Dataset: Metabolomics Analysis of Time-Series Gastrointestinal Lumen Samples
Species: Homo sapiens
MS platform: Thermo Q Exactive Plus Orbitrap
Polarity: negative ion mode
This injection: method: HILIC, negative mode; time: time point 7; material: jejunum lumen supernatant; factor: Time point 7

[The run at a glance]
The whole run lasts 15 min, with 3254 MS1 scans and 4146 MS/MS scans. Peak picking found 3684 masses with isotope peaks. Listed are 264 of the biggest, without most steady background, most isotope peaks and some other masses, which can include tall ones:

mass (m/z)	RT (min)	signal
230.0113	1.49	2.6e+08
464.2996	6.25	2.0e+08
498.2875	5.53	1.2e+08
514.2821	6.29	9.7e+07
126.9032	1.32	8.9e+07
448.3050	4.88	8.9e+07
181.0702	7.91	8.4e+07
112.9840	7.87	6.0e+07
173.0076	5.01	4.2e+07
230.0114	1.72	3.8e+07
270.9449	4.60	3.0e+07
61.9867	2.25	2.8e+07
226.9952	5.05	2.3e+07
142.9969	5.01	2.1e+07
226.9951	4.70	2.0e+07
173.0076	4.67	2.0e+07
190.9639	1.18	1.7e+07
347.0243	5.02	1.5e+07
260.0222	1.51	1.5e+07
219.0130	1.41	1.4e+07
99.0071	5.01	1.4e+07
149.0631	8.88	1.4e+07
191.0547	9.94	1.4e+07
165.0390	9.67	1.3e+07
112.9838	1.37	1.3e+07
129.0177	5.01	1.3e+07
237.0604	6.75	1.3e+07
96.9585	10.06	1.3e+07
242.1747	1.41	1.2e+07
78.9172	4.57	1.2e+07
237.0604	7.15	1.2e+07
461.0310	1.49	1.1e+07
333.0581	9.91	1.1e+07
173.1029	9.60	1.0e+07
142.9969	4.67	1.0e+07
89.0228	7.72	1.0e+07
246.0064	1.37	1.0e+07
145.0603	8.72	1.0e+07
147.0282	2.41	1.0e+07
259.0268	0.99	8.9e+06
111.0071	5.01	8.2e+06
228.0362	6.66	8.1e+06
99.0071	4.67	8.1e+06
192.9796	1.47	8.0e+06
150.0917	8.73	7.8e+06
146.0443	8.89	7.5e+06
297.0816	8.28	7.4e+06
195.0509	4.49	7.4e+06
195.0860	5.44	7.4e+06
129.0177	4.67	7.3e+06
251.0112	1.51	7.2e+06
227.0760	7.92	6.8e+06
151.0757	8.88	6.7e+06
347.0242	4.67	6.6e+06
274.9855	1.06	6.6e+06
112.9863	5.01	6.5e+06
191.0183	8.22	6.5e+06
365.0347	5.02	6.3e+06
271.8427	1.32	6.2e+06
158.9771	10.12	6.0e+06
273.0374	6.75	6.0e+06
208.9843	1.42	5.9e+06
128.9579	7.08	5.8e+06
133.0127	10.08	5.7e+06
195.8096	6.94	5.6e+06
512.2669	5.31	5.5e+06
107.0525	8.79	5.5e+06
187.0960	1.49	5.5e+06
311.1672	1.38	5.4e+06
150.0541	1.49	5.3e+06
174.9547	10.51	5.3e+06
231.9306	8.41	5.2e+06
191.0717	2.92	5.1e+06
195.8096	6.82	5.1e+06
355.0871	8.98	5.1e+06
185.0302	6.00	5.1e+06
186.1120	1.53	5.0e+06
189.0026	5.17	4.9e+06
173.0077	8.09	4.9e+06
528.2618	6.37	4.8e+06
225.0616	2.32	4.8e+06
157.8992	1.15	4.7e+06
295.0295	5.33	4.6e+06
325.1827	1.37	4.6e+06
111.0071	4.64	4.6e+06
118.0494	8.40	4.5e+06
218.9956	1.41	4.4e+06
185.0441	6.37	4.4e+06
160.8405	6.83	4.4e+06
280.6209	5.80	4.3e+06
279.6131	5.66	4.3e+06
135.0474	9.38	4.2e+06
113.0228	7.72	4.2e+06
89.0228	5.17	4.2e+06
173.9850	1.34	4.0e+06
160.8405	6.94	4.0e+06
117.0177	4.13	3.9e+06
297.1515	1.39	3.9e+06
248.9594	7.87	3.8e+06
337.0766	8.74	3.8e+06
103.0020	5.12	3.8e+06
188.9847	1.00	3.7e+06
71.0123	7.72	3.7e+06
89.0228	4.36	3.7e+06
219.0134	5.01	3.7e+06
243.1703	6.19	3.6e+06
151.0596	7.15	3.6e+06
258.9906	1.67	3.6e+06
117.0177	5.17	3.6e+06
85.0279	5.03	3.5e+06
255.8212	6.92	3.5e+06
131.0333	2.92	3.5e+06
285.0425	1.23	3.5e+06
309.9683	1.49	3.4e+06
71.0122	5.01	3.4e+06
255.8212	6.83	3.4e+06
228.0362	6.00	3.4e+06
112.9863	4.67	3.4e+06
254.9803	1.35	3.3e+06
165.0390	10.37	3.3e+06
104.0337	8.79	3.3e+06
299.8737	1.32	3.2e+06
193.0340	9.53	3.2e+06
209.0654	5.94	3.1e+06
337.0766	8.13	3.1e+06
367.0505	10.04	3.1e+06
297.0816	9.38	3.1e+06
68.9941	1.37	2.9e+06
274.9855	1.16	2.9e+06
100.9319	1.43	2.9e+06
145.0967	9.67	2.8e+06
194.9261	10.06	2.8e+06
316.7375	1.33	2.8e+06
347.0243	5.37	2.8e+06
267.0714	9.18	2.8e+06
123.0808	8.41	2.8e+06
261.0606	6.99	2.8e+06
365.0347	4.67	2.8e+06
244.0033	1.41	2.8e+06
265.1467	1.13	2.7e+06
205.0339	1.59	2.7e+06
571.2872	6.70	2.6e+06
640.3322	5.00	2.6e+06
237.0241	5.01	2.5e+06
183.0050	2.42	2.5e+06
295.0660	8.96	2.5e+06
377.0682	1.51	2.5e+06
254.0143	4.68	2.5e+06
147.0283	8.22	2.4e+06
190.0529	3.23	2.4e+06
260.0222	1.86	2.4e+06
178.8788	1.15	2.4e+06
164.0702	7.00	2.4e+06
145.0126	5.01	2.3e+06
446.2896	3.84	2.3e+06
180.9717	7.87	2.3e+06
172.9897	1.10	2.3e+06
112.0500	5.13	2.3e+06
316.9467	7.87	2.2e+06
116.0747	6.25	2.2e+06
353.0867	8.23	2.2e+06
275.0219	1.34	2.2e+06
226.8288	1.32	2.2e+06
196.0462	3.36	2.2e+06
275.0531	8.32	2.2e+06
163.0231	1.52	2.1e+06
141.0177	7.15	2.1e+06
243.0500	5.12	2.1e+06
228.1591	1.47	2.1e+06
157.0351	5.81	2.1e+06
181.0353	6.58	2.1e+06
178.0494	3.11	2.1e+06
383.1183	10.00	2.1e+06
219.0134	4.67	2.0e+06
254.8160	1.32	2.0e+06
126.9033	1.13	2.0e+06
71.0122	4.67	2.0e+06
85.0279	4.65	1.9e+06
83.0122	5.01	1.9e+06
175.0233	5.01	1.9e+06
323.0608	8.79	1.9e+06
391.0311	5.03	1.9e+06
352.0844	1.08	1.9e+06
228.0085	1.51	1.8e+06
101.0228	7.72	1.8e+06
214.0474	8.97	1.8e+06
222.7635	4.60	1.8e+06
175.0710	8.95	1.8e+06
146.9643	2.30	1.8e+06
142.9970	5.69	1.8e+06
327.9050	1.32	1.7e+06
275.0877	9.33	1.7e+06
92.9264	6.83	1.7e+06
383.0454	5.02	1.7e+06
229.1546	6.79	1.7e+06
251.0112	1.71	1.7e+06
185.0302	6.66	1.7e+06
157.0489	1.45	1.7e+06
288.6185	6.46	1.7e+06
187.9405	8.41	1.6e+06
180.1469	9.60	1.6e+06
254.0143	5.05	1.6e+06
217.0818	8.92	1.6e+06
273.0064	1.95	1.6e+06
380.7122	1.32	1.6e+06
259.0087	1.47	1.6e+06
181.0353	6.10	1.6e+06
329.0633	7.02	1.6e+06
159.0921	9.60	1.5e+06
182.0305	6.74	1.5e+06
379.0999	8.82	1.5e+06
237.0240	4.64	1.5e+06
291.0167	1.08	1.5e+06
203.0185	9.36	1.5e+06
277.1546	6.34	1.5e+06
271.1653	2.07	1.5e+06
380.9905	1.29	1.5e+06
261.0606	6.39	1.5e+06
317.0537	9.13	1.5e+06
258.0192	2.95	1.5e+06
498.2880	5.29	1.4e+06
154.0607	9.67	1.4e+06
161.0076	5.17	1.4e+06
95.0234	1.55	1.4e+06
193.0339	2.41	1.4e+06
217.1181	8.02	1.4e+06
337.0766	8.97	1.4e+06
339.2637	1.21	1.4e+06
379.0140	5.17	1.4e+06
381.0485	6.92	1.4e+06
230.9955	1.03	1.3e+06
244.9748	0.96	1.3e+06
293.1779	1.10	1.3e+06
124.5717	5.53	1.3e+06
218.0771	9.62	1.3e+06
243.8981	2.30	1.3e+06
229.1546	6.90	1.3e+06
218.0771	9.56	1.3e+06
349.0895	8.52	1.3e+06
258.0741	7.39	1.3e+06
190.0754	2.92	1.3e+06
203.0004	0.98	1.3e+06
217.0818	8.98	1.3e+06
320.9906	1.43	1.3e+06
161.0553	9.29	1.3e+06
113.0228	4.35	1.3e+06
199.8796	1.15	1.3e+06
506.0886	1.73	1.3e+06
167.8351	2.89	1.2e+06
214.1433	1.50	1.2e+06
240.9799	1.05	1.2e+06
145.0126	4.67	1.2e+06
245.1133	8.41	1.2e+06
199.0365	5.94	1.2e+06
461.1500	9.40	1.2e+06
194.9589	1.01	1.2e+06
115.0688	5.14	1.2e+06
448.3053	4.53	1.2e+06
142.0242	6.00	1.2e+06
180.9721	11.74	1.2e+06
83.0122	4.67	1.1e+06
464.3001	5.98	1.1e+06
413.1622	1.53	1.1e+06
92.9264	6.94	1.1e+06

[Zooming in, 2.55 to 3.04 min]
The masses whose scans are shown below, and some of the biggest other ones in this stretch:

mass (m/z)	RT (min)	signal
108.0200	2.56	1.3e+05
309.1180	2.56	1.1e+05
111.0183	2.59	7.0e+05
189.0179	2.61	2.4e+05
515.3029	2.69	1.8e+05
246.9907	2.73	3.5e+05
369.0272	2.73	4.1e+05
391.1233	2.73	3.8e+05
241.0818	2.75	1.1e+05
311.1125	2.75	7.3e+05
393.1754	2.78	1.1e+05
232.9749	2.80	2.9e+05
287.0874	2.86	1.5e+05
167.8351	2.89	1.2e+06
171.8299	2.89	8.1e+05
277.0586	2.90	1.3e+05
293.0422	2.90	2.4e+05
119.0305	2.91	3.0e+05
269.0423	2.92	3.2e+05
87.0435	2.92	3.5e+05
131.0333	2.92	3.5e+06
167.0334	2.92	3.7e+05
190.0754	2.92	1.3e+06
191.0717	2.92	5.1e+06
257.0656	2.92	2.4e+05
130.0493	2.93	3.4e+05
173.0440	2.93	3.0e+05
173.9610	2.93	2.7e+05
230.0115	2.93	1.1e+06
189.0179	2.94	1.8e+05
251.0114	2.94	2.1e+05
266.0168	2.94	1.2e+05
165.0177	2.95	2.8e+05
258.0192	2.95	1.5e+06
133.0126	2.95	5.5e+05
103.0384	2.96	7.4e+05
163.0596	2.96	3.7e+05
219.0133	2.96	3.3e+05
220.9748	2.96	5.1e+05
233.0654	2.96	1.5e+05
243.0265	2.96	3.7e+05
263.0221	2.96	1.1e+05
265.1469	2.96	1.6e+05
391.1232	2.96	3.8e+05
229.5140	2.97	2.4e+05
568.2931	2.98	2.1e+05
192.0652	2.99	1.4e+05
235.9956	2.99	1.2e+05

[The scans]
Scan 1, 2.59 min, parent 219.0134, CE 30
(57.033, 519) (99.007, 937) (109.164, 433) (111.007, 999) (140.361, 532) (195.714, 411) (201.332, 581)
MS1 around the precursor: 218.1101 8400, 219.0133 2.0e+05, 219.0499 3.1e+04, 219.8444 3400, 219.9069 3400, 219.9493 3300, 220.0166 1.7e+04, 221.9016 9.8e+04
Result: Tentative composition C7H7O8-.
Peak assignments: m/z 111.007 C5H3O3-; m/z 99.007 C4H3O3-; m/z 57.033 C3H5O-

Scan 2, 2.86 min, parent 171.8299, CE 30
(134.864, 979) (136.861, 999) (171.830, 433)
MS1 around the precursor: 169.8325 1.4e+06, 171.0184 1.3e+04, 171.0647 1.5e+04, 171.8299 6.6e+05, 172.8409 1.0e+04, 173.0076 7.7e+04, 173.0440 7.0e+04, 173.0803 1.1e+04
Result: Reads as inorganic or metal-containing ion. This scan alone may not settle the call.

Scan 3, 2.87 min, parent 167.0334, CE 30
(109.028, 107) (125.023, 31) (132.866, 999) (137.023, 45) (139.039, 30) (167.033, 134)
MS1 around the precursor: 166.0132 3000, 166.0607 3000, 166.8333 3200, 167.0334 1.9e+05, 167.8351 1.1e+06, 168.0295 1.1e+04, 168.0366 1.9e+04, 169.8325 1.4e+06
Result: Ion formula C8H7O4-; adduct and structure open. Much of the strong signal is not assigned to this ion.

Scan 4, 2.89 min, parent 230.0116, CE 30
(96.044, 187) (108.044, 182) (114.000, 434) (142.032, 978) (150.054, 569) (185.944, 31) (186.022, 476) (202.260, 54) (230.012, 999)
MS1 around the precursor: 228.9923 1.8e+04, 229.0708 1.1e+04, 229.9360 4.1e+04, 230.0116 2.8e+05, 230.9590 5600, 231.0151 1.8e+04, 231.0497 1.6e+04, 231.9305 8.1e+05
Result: C8H8NO5S-; most likely C8H9NO5S as [M-H]-. No structure assigned.
Peak assignments: m/z 230.012 C8H8NO5S- precursor; m/z 186.022 C7H8NO3S- loss of CO2; m/z 150.054 C8H8NO2- loss of SO3; m/z 142.032 C6H8NOS- loss of C2O4; m/z 114.000 C4H4NOS-; m/z 108.044 C6H6NO-; m/z 96.044 C5H6NO-

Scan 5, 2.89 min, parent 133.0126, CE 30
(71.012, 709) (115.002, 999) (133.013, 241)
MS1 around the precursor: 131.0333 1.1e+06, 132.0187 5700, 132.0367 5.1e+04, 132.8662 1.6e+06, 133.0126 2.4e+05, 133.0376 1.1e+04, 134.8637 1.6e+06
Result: Ion formula C4H5O5-; adduct and structure open.
Peak assignments: m/z 133.013 C4H5O5- precursor; m/z 115.002 C4H3O4- loss of H2O; m/z 71.012 C3H3O2- loss of CH2O3

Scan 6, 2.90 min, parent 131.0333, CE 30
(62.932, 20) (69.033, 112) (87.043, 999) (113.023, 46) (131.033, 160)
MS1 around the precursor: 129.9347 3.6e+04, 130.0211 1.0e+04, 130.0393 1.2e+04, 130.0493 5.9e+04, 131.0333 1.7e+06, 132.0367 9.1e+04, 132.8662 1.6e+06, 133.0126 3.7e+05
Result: Ion formula C5H7O4-; adduct and structure open.
Peak assignments: m/z 131.033 C5H7O4- precursor; m/z 113.023 C5H5O3- loss of H2O; m/z 87.043 C4H7O2- loss of CO2; m/z 69.033 C4H5O- loss of CH2O3

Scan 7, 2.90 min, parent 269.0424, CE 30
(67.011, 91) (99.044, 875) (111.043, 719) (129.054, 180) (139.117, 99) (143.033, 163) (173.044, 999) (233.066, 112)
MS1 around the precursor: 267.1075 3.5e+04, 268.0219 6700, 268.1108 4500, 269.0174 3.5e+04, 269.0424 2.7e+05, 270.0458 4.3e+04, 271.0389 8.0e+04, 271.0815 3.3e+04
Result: Formula candidates: C8H14O8P- 0.72; C9H14ClO7- 0.10. Top candidate: [M-H]- of C8H15O8P. Under C8H14O8P-: fragment formulas: 173.044 C7H9O5-, 143.033 C6H7O4-, 129.054 C6H9O3-, 111.043 C6H7O2-, 99.044 C5H7O2-. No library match.

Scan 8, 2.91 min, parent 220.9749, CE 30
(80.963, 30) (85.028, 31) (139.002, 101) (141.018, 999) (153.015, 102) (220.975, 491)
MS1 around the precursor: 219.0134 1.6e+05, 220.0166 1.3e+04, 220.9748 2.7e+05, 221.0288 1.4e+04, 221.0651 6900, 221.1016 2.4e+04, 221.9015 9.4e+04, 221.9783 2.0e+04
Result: C6H5O7S-; most likely C6H6O7S as [M-H]-. No structure assigned.
Structure candidates for C6H6O7S [M-H]-, most likely first: O=S(=O)(O)Oc1cc(O)c(O)c(O)c1 (in silico) 0.04; O=S(=O)(O)Oc1ccc(O)c(O)c1O (in silico) 0.04; (2,4,6-trihydroxyphenyl) hydrogen sulfate, O=S(=O)(O)Oc1c(O)cc(O)cc1O (in silico) 0.03; other 0.89
Peak assignments: m/z 220.975 C6H5O7S- precursor; m/z 141.018 C6H5O4- loss of SO3

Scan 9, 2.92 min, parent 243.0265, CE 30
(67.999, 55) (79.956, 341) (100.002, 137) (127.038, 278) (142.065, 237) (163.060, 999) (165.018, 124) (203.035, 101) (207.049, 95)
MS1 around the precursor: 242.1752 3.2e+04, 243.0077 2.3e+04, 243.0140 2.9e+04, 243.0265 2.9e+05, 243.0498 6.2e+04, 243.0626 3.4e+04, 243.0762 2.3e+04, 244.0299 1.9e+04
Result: Tentative composition C7H12ClO7-. Another ion of the same compound would help confirm this.
Peak assignments: m/z 207.049 C7H11O7- loss of HCl; m/z 163.060 C6H11O5- loss of CHClO2; m/z 127.038 C6H7O3-

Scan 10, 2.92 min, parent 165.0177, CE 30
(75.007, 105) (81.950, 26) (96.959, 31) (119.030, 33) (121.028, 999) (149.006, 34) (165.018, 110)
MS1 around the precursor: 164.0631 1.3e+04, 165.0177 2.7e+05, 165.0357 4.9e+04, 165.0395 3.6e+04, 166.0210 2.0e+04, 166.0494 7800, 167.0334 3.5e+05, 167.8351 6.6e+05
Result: C8H5O4-; most likely C8H6O4 as [M-H]-. No structure assigned.
Peak assignments: m/z 165.018 C8H5O4- precursor; m/z 121.028 C7H5O2- loss of CO2

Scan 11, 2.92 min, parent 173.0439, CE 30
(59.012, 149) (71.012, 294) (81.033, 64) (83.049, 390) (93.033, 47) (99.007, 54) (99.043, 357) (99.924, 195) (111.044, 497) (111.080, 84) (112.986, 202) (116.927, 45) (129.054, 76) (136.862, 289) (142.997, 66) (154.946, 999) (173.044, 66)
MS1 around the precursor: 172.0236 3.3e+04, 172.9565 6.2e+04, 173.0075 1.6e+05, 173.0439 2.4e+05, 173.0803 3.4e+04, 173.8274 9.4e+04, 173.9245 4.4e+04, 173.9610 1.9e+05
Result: Tentative composition C7H9O5-. The spectrum may be mixed.
Peak assignments: m/z 173.044 C7H9O5- precursor; m/z 142.997 C5H3O5- loss of C2H6; m/z 129.054 C6H9O3- loss of CO2; m/z 112.986 C4HO4- loss of C3H8O; m/z 111.044 C6H7O2- loss of CH2O3; m/z 99.043 C5H7O2- loss of C2H2O3; m/z 99.007 C4H3O3- loss of C3H6O2; m/z 93.033 C6H5O- loss of CH4O4; m/z 83.049 C5H7O- loss of C2H2O4; m/z 81.033 C5H5O- loss of C2H4O4; m/z 71.012 C3H3O2-; m/z 59.012 C2H3O2-

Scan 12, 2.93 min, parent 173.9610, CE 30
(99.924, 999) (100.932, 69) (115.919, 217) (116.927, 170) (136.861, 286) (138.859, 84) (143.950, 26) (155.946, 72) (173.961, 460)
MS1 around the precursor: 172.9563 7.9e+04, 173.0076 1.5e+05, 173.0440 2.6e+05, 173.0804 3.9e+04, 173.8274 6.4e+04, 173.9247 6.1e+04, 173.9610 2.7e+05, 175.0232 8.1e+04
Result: Reads as inorganic or metal-containing ion.

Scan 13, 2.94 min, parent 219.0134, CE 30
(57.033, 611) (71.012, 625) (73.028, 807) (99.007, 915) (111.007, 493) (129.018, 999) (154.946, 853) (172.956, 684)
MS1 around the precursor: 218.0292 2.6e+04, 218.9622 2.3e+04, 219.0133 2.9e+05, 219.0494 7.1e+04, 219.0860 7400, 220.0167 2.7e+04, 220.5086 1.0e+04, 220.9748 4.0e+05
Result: Ion formula C7H7O8-; adduct and structure open.
Peak assignments: m/z 129.018 C5H5O4- loss of C2H2O4; m/z 111.007 C5H3O3-; m/z 99.007 C4H3O3-; m/z 73.028 C3H5O2-; m/z 71.012 C3H3O2-; m/z 57.033 C3H5O-

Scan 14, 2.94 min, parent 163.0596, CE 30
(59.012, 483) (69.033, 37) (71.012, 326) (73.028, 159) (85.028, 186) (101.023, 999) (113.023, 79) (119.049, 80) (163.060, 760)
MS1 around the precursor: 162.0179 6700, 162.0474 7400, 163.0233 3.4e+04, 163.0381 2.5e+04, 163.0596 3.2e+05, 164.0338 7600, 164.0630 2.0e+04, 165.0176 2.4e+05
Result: Ion formula C6H11O5-; adduct and structure open.
Peak assignments: m/z 163.060 C6H11O5- precursor; m/z 113.023 C5H5O3-; m/z 101.023 C4H5O3- loss of C2H6O2; m/z 85.028 C4H5O2- loss of C2H6O3; m/z 73.028 C3H5O2- loss of C3H6O3; m/z 71.012 C3H3O2- loss of C3H8O3; m/z 59.012 C2H3O2-

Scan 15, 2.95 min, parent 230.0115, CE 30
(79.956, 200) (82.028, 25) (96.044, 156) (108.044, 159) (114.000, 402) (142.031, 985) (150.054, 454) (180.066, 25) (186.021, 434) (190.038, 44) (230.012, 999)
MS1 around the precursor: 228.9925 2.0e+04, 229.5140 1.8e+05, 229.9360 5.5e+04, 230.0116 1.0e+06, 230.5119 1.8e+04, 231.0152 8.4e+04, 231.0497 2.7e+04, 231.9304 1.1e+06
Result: C8H8NO5S-; most likely C8H9NO5S as [M-H]-. No structure assigned.
Peak assignments: m/z 230.012 C8H8NO5S- precursor; m/z 186.021 C7H8NO3S- loss of CO2; m/z 150.054 C8H8NO2- loss of SO3; m/z 142.031 C6H8NOS- loss of C2O4; m/z 114.000 C4H4NOS-; m/z 108.044 C6H6NO-; m/z 96.044 C5H6NO-

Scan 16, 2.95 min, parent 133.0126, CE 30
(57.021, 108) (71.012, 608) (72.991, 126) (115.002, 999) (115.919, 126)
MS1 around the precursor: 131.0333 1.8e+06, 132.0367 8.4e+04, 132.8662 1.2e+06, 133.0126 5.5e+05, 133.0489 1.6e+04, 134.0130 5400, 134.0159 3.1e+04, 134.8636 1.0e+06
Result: Ion formula C4H5O5-; adduct and structure open.
Peak assignments: m/z 115.002 C4H3O4- loss of H2O; m/z 72.991 C2HO3- loss of C2H4O2; m/z 71.012 C3H3O2- loss of CH2O3

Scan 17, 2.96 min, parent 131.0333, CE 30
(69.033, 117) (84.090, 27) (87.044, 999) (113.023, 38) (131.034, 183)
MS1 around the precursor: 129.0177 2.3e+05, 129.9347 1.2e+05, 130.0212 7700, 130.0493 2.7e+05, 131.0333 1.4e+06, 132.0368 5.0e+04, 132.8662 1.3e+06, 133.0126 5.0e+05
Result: Ion formula C5H7O4-; adduct and structure open.
Peak assignments: m/z 131.034 C5H7O4- precursor; m/z 87.044 C4H7O2- loss of CO2; m/z 69.033 C4H5O- loss of CH2O3

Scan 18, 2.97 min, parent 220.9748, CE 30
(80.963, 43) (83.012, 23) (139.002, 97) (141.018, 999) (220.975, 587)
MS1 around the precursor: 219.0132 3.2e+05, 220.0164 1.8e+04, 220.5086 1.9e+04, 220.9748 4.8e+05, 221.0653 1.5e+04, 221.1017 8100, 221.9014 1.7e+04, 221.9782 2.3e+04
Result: C6H5O7S-; most likely C6H6O7S as [M-H]-. No structure assigned. Class: Organic sulfuric acids and derivatives.
Structure candidates for C6H6O7S [M-H]-, most likely first: O=S(=O)(O)Oc1cc(O)c(O)c(O)c1 (in silico) 0.06; O=S(=O)(O)Oc1ccc(O)c(O)c1O (in silico) 0.06; other 0.88
Peak assignments: m/z 220.975 C6H5O7S- precursor; m/z 141.018 C6H5O4- loss of SO3; m/z 80.963 HO3S-

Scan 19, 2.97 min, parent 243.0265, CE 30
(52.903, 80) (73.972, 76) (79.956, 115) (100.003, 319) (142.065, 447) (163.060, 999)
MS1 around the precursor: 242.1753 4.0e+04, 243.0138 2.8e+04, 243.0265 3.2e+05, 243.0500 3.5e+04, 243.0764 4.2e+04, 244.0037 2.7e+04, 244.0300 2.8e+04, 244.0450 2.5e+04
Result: Ion formula C7H12ClO7-; adduct and structure open. Another ion of the same compound would help confirm this.
Peak assignments: m/z 163.060 C6H11O5- loss of CHClO2

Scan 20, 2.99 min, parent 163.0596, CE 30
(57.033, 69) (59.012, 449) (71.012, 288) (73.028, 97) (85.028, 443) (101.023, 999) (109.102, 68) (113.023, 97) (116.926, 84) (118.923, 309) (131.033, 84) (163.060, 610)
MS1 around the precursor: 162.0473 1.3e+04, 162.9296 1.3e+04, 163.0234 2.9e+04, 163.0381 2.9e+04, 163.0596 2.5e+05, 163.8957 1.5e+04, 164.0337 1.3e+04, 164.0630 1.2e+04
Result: Ion formula C6H11O5-; adduct and structure open. Class: Organooxygen compounds.
Peak assignments: m/z 163.060 C6H11O5- precursor; m/z 131.033 C5H7O4- loss of CH4O; m/z 113.023 C5H5O3-; m/z 101.023 C4H5O3- loss of C2H6O2; m/z 85.028 C4H5O2- loss of C2H6O3; m/z 73.028 C3H5O2- loss of C3H6O3; m/z 71.012 C3H3O2- loss of C3H8O3; m/z 59.012 C2H3O2-; m/z 57.033 C3H5O-

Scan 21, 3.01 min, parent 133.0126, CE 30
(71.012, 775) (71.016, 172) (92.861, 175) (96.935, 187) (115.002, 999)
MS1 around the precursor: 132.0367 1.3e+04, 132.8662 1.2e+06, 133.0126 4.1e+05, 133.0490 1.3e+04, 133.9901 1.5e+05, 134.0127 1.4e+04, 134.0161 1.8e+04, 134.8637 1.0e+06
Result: Ion formula C4H5O5-; adduct and structure open.
Peak assignments: m/z 115.002 C4H3O4- loss of H2O; m/z 71.012 C3H3O2- loss of CH2O3

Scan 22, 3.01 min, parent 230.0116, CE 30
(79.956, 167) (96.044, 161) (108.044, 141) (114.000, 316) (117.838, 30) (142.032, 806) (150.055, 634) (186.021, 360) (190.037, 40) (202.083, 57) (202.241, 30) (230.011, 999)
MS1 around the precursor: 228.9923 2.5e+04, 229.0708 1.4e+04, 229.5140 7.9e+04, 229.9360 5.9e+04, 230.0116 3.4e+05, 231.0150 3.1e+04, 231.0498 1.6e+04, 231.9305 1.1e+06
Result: C8H8NO5S-; most likely C8H9NO5S as [M-H]-. No structure assigned.
Peak assignments: m/z 230.011 C8H8NO5S- precursor; m/z 186.021 C7H8NO3S- loss of CO2; m/z 150.055 C8H8NO2- loss of SO3; m/z 142.032 C6H8NOS- loss of C2O4; m/z 114.000 C4H4NOS-; m/z 108.044 C6H6NO-; m/z 96.044 C5H6NO-

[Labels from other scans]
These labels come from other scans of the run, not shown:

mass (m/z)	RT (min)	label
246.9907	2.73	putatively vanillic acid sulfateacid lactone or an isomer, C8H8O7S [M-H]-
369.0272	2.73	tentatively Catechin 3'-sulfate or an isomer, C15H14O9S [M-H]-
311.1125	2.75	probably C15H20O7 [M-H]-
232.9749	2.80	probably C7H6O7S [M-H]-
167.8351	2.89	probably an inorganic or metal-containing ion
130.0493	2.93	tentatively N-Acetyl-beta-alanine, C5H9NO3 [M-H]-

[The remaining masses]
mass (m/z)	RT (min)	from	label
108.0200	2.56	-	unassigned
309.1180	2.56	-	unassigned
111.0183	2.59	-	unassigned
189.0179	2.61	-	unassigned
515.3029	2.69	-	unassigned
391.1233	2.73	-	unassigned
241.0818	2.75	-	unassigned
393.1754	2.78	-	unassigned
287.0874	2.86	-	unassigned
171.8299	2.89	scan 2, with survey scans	probably an isotope peak of 169.8325
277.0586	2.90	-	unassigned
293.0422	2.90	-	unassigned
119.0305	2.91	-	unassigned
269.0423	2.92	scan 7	unassigned
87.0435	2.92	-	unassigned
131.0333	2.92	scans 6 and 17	C5H7O4-
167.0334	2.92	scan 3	probably C8H7O4- (the spectrum may be mixed)
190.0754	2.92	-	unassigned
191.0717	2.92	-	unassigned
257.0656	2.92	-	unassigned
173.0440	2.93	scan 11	tentatively C7H9O5- (the spectrum may be mixed)
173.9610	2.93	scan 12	probably an inorganic or metal-containing ion
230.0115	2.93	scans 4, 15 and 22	probably C8H9NO5S [M-H]-
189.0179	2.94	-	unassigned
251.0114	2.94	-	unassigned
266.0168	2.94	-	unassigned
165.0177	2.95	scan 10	probably C8H6O4 [M-H]-
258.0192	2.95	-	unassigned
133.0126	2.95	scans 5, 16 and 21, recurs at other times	C4H5O5- (perhaps background, or a peak's tail)
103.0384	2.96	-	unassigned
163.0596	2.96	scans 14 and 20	C6H11O5-
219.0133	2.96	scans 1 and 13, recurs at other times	tentatively C7H7O8- (perhaps background, or a peak's tail)
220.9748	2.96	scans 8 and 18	probably C6H6O7S [M-H]-
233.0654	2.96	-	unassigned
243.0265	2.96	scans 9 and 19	tentatively C7H12ClO7-
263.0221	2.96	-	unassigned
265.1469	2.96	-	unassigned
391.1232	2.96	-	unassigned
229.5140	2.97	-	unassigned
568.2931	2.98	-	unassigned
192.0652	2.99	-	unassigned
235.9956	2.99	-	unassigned